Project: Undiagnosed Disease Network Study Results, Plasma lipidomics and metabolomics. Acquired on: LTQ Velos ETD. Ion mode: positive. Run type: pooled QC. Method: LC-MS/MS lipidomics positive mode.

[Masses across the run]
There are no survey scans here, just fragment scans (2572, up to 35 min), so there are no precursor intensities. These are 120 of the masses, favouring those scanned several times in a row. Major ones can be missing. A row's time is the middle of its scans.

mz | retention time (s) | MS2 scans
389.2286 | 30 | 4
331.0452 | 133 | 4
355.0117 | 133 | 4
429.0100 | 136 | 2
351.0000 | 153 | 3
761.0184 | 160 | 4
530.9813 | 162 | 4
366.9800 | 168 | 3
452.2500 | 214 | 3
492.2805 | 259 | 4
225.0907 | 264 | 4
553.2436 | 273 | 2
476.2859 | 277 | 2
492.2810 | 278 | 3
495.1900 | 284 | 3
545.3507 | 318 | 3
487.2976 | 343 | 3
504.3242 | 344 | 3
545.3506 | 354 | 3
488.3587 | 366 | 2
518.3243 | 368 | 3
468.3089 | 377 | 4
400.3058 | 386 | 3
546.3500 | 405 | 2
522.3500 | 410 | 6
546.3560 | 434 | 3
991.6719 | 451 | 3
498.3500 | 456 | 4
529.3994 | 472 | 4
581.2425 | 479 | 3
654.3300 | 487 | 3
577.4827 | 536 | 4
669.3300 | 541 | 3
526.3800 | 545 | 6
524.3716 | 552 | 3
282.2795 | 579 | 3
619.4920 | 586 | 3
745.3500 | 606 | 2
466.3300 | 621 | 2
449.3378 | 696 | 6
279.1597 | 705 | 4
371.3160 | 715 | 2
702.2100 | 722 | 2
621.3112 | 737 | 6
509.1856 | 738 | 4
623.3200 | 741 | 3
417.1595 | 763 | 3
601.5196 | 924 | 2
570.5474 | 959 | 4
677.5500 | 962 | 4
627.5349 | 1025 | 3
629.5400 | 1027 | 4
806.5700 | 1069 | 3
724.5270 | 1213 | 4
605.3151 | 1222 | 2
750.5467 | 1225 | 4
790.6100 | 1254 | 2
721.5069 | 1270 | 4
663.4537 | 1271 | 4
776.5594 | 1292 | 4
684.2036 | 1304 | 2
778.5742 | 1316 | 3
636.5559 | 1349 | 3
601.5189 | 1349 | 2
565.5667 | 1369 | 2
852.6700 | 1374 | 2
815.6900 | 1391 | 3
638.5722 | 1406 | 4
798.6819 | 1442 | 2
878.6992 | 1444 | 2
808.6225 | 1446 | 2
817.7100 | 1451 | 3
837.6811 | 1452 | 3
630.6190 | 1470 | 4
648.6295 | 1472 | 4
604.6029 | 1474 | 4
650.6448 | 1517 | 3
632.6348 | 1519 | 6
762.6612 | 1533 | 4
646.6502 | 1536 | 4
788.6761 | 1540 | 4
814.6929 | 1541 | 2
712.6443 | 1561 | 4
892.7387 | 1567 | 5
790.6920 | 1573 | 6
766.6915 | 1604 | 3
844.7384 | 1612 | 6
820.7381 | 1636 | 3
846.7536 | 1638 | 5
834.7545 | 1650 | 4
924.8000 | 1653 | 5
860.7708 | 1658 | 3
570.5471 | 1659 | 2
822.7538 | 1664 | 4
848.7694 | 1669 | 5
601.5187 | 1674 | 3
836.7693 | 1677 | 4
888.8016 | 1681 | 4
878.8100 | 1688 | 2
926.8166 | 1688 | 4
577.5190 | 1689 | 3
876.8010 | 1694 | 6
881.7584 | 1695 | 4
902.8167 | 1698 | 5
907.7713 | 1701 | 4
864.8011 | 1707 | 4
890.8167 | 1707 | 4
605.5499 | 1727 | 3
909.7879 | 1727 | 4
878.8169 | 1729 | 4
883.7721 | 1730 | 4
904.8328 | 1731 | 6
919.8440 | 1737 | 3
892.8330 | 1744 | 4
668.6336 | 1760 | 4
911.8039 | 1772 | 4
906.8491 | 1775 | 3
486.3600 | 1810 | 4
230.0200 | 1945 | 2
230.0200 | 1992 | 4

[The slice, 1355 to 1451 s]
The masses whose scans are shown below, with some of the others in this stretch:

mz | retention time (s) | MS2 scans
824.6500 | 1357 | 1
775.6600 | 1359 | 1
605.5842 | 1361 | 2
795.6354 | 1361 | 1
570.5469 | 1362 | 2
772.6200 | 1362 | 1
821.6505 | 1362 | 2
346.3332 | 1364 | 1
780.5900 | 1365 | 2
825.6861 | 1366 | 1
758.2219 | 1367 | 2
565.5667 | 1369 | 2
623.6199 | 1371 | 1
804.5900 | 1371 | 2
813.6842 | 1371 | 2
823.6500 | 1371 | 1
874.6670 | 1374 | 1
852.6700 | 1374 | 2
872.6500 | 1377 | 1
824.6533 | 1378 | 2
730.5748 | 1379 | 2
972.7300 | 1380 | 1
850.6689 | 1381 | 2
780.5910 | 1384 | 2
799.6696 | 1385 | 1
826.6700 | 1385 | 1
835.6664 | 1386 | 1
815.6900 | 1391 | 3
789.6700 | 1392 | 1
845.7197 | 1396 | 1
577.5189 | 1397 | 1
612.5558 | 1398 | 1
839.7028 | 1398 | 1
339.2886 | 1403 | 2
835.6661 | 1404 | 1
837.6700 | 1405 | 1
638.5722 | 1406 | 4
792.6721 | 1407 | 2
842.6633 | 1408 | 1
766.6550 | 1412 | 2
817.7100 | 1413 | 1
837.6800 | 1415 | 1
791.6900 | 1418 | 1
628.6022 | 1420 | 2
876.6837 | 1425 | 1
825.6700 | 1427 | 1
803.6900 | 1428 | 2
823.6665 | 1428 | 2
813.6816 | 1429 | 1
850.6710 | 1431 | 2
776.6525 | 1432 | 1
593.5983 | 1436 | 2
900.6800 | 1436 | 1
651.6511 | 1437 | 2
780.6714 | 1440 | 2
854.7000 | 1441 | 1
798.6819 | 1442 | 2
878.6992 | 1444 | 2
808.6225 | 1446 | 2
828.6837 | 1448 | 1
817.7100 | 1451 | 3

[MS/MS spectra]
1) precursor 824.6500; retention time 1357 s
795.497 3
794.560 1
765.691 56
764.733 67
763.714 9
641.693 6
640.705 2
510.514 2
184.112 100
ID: Best ion formula, uncertain: C48H91NO7P+. This scan alone may not settle the call.

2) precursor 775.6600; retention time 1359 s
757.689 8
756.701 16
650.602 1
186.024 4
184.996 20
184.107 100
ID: Best ion formula, uncertain: C44H90N2O6P+. What was isolated is the M+2 isotope of that ion.

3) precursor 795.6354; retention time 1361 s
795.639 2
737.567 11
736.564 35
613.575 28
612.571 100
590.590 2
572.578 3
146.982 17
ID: Ion C44H89N2NaO6P+, likely [M+Na]+ of C44H89N2O6P; structure open. Class: Sphingolipids.
Peaks:
m/z 795.639 precursor
m/z 736.564 C41H80NNaO6P+ (C3H9N lost)
m/z 146.982 C2H5NaO4P+

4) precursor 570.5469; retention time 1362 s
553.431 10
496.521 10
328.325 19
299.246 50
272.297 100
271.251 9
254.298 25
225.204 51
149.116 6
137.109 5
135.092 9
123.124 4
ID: Best ion formula, uncertain: C35H72NO4+. This scan alone may not settle the call.

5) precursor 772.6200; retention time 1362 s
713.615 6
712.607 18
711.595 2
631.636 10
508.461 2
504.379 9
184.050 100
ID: Best ion formula, uncertain: C44H87NO7P+.

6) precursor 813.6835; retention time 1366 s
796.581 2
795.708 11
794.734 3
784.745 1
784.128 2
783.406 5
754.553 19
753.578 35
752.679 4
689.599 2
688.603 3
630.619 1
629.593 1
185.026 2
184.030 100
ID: Best ion formula, uncertain: C47H94N2O6P+. This scan alone may not settle the call.

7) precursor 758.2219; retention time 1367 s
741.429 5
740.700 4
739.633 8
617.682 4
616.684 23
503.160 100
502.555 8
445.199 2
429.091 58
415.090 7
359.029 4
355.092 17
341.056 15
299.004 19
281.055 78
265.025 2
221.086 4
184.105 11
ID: Reads as siloxane background ion. This scan alone may not settle the call.

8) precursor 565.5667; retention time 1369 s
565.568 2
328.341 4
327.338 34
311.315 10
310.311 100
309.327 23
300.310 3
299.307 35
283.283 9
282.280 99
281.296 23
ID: Likely N-[2-(hexadecanoylamino)ethyl]octadecanamide, CCCCCCCCCCCCCCCCCC(=O)NCCNC(=O)CCCCCCCCCCCCCCC or a close isomer (C36H72N2O2, [M+H]+). Class: Fatty Acyls.
Peaks:
m/z 565.568 precursor
m/z 327.338 C20H43N2O+
m/z 310.311 C20H40NO+
m/z 309.327 C20H41N2+
m/z 299.307 C18H39N2O+
m/z 282.280 C18H36NO+
m/z 281.296 C18H37N2+

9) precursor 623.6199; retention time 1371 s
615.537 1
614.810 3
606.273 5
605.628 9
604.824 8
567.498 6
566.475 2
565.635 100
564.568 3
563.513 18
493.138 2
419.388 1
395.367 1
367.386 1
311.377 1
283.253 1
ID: Reads as inorganic or metal-containing ion. This scan alone may not settle the call.

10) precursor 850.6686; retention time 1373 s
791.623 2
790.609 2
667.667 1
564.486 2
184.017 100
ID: Probably PC 42:3, C50H94NO8P, as [M+H-H2O]+.
Peaks:
m/z 184.017 C7H7NO3P+

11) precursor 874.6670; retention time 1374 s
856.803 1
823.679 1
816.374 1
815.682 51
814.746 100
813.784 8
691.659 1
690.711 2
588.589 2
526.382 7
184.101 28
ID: Best ion formula, uncertain: C52H93NO7P+. This scan alone may not settle the call.

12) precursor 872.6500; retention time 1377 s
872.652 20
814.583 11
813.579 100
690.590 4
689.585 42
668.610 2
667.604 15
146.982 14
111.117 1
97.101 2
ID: Ion C50H92NNaO7P+, likely [M+Na]+ of C50H92NO7P; structure open.
Peaks:
m/z 872.652 precursor
m/z 813.579 C47H83NaO7P+ (C3H9N lost)
m/z 667.604 C45H79O3+
m/z 146.982 C2H5NaO4P+

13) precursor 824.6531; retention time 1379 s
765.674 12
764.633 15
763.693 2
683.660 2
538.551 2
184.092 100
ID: Best ion formula, uncertain: C48H91NO7P+. Much of the strong signal is not assigned to this ion.

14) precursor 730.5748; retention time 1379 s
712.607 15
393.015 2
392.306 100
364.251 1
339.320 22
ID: Best ion formula, uncertain: C41H81NO7P+. Class: Glycerophospholipids.

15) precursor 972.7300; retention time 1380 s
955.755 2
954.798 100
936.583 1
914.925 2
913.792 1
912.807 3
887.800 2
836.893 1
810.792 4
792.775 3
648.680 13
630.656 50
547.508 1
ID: Best ion formula, uncertain: C54H102NO13+. This scan alone may not settle the call. Much of the strong signal is not assigned to this ion.

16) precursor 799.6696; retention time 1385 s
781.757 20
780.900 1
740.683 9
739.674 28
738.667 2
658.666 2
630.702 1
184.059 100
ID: Best ion formula, uncertain: C46H92N2O6P+. This scan alone may not settle the call.

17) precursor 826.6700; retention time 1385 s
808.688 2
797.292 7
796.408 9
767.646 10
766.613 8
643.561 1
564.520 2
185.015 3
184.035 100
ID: Best ion formula, uncertain: C48H93NO7P+. This scan alone may not settle the call. Much of the strong signal is not assigned to this ion.

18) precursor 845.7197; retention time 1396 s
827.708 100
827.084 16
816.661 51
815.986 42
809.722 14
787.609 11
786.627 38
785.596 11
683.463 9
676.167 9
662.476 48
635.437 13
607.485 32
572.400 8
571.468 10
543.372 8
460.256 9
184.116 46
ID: A weak lead: HexCer 42:1;O3, C48H93NO9, [M+NH4]+.

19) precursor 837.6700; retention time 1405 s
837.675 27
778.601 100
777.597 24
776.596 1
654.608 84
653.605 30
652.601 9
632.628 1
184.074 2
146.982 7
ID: Best ion formula, uncertain: C47H93N2NaO6P+. What was isolated is the M+2 isotope of that ion.

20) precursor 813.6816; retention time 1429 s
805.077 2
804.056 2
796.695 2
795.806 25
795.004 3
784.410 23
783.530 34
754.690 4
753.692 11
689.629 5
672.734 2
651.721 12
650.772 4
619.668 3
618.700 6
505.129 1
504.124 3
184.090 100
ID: Best ion formula, uncertain: C47H94N2O6P+. This scan alone may not settle the call.

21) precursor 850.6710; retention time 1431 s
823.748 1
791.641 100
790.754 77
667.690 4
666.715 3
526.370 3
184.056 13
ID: Composition C50H93NO7P+; not identified further. This scan alone may not settle the call. Much of the strong signal is not assigned to this ion.

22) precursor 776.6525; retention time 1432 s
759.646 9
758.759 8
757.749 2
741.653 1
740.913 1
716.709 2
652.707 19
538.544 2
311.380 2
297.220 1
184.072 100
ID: Best ion formula, uncertain: C44H91NO7P+.

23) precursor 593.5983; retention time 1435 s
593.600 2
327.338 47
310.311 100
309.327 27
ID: Likely CCCCCCCCCCCCCCCCCC(=O)NCCNC(=O)CCCCCCCCCCCCCCCCC or a close isomer (C38H76N2O2, [M+H]+). Class: Fatty Acyls.
Peaks:
m/z 593.600 precursor
m/z 327.338 C20H43N2O+
m/z 310.311 C20H40NO+
m/z 309.327 C20H41N2+

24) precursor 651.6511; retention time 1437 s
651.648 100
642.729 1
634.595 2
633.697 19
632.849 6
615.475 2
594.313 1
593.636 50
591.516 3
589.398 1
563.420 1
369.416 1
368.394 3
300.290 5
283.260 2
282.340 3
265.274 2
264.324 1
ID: Reads as inorganic or metal-containing ion.

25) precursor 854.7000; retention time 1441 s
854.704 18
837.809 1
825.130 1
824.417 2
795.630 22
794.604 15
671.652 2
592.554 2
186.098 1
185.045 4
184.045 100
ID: Best ion formula, uncertain: C50H97NO7P+. This scan alone may not settle the call.

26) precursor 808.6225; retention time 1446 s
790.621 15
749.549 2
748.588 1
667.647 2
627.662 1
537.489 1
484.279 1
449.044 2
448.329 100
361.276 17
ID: Composition C47H87NO7P+; not identified further. This scan alone may not settle the call.

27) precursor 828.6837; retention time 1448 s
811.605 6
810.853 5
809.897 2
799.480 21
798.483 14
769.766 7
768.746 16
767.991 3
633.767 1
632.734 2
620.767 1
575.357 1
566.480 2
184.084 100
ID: Composition C48H95NO7P+; not identified further. This scan alone may not settle the call. Much of the strong signal is not assigned to this ion.

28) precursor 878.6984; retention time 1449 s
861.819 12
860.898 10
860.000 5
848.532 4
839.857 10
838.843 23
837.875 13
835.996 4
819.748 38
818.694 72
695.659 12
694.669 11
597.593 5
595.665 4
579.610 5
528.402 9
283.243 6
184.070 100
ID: Best ion formula, uncertain: C52H97NO7P+.

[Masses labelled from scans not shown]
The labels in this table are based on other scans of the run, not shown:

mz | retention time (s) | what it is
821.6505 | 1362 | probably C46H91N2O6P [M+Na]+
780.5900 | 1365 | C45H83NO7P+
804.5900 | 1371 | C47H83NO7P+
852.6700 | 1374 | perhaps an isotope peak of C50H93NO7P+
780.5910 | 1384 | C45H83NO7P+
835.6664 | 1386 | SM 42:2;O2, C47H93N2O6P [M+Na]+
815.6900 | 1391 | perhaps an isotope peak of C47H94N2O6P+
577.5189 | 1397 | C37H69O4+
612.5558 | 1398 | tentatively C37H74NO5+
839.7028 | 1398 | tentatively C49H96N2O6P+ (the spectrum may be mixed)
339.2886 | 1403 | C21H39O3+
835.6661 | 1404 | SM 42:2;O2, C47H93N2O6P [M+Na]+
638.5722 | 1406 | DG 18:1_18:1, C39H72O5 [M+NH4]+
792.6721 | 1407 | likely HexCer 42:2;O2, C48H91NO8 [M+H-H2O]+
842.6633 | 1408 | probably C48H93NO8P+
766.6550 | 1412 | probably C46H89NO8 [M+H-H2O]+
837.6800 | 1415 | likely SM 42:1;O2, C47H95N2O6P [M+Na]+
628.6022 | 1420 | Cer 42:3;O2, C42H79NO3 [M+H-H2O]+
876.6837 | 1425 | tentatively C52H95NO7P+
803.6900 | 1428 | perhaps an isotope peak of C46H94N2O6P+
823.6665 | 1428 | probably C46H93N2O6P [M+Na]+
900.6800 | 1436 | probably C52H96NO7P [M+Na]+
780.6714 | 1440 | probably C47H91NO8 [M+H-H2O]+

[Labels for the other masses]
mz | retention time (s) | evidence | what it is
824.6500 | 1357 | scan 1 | tentatively C48H91NO7P+
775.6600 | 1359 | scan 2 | perhaps an isotope peak of C44H90N2O6P+
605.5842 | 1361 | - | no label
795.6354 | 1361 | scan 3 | probably C44H89N2O6P [M+Na]+
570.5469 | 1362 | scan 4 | tentatively C35H72NO4+
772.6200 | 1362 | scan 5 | tentatively C44H87NO7P+
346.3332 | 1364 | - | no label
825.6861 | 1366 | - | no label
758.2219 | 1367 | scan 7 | probably a siloxane background ion
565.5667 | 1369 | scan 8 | likely N-[2-(hexadecanoylamino)ethyl]octadecanamide or an isomer, C36H72N2O2 [M+H]+, usually a lab contaminant
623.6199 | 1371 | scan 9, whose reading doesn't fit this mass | no label
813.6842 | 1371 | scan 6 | tentatively C47H94N2O6P+
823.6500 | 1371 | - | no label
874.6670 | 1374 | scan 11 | tentatively C52H93NO7P+
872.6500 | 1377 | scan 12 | probably C50H92NO7P [M+Na]+
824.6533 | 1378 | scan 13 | tentatively C48H91NO7P+ (the spectrum may be mixed)
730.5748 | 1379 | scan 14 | tentatively C41H81NO7P+
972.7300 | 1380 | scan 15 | tentatively C54H102NO13+ (the spectrum may be mixed)
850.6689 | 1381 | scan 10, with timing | likely PC 42:3, C50H94NO8P [M+H-H2O]+, though it may just be [M+H]+ of the molecule that gives 872.6500 (C50H92NO7P)
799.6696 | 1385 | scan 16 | tentatively C46H92N2O6P+
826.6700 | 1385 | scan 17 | tentatively C48H93NO7P+ (the spectrum may be mixed)
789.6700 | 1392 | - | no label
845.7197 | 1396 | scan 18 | tentatively HexCer 42:1;O3, C48H93NO9 [M+NH4]+
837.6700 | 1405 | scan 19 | perhaps an isotope peak of C47H93N2NaO6P+
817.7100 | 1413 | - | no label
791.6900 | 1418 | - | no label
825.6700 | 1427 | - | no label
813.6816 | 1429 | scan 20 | tentatively C47H94N2O6P+
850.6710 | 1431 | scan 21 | probably C50H93NO7P+ (the spectrum may be mixed)
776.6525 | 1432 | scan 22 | tentatively C44H91NO7P+
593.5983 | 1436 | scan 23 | likely CCCCCCCCCCCCCCCCCC(=O)NCCNC(=O)CCCCCCCCCCCCCCCCC or an isomer, C38H76N2O2 [M+H]+, usually a lab contaminant
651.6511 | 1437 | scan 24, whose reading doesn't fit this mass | no label
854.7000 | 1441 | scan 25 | tentatively C50H97NO7P+
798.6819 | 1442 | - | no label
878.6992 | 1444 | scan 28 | tentatively C52H97NO7P+
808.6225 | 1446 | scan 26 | probably C47H87NO7P+
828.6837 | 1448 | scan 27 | probably C48H95NO7P+ (the spectrum may be mixed)
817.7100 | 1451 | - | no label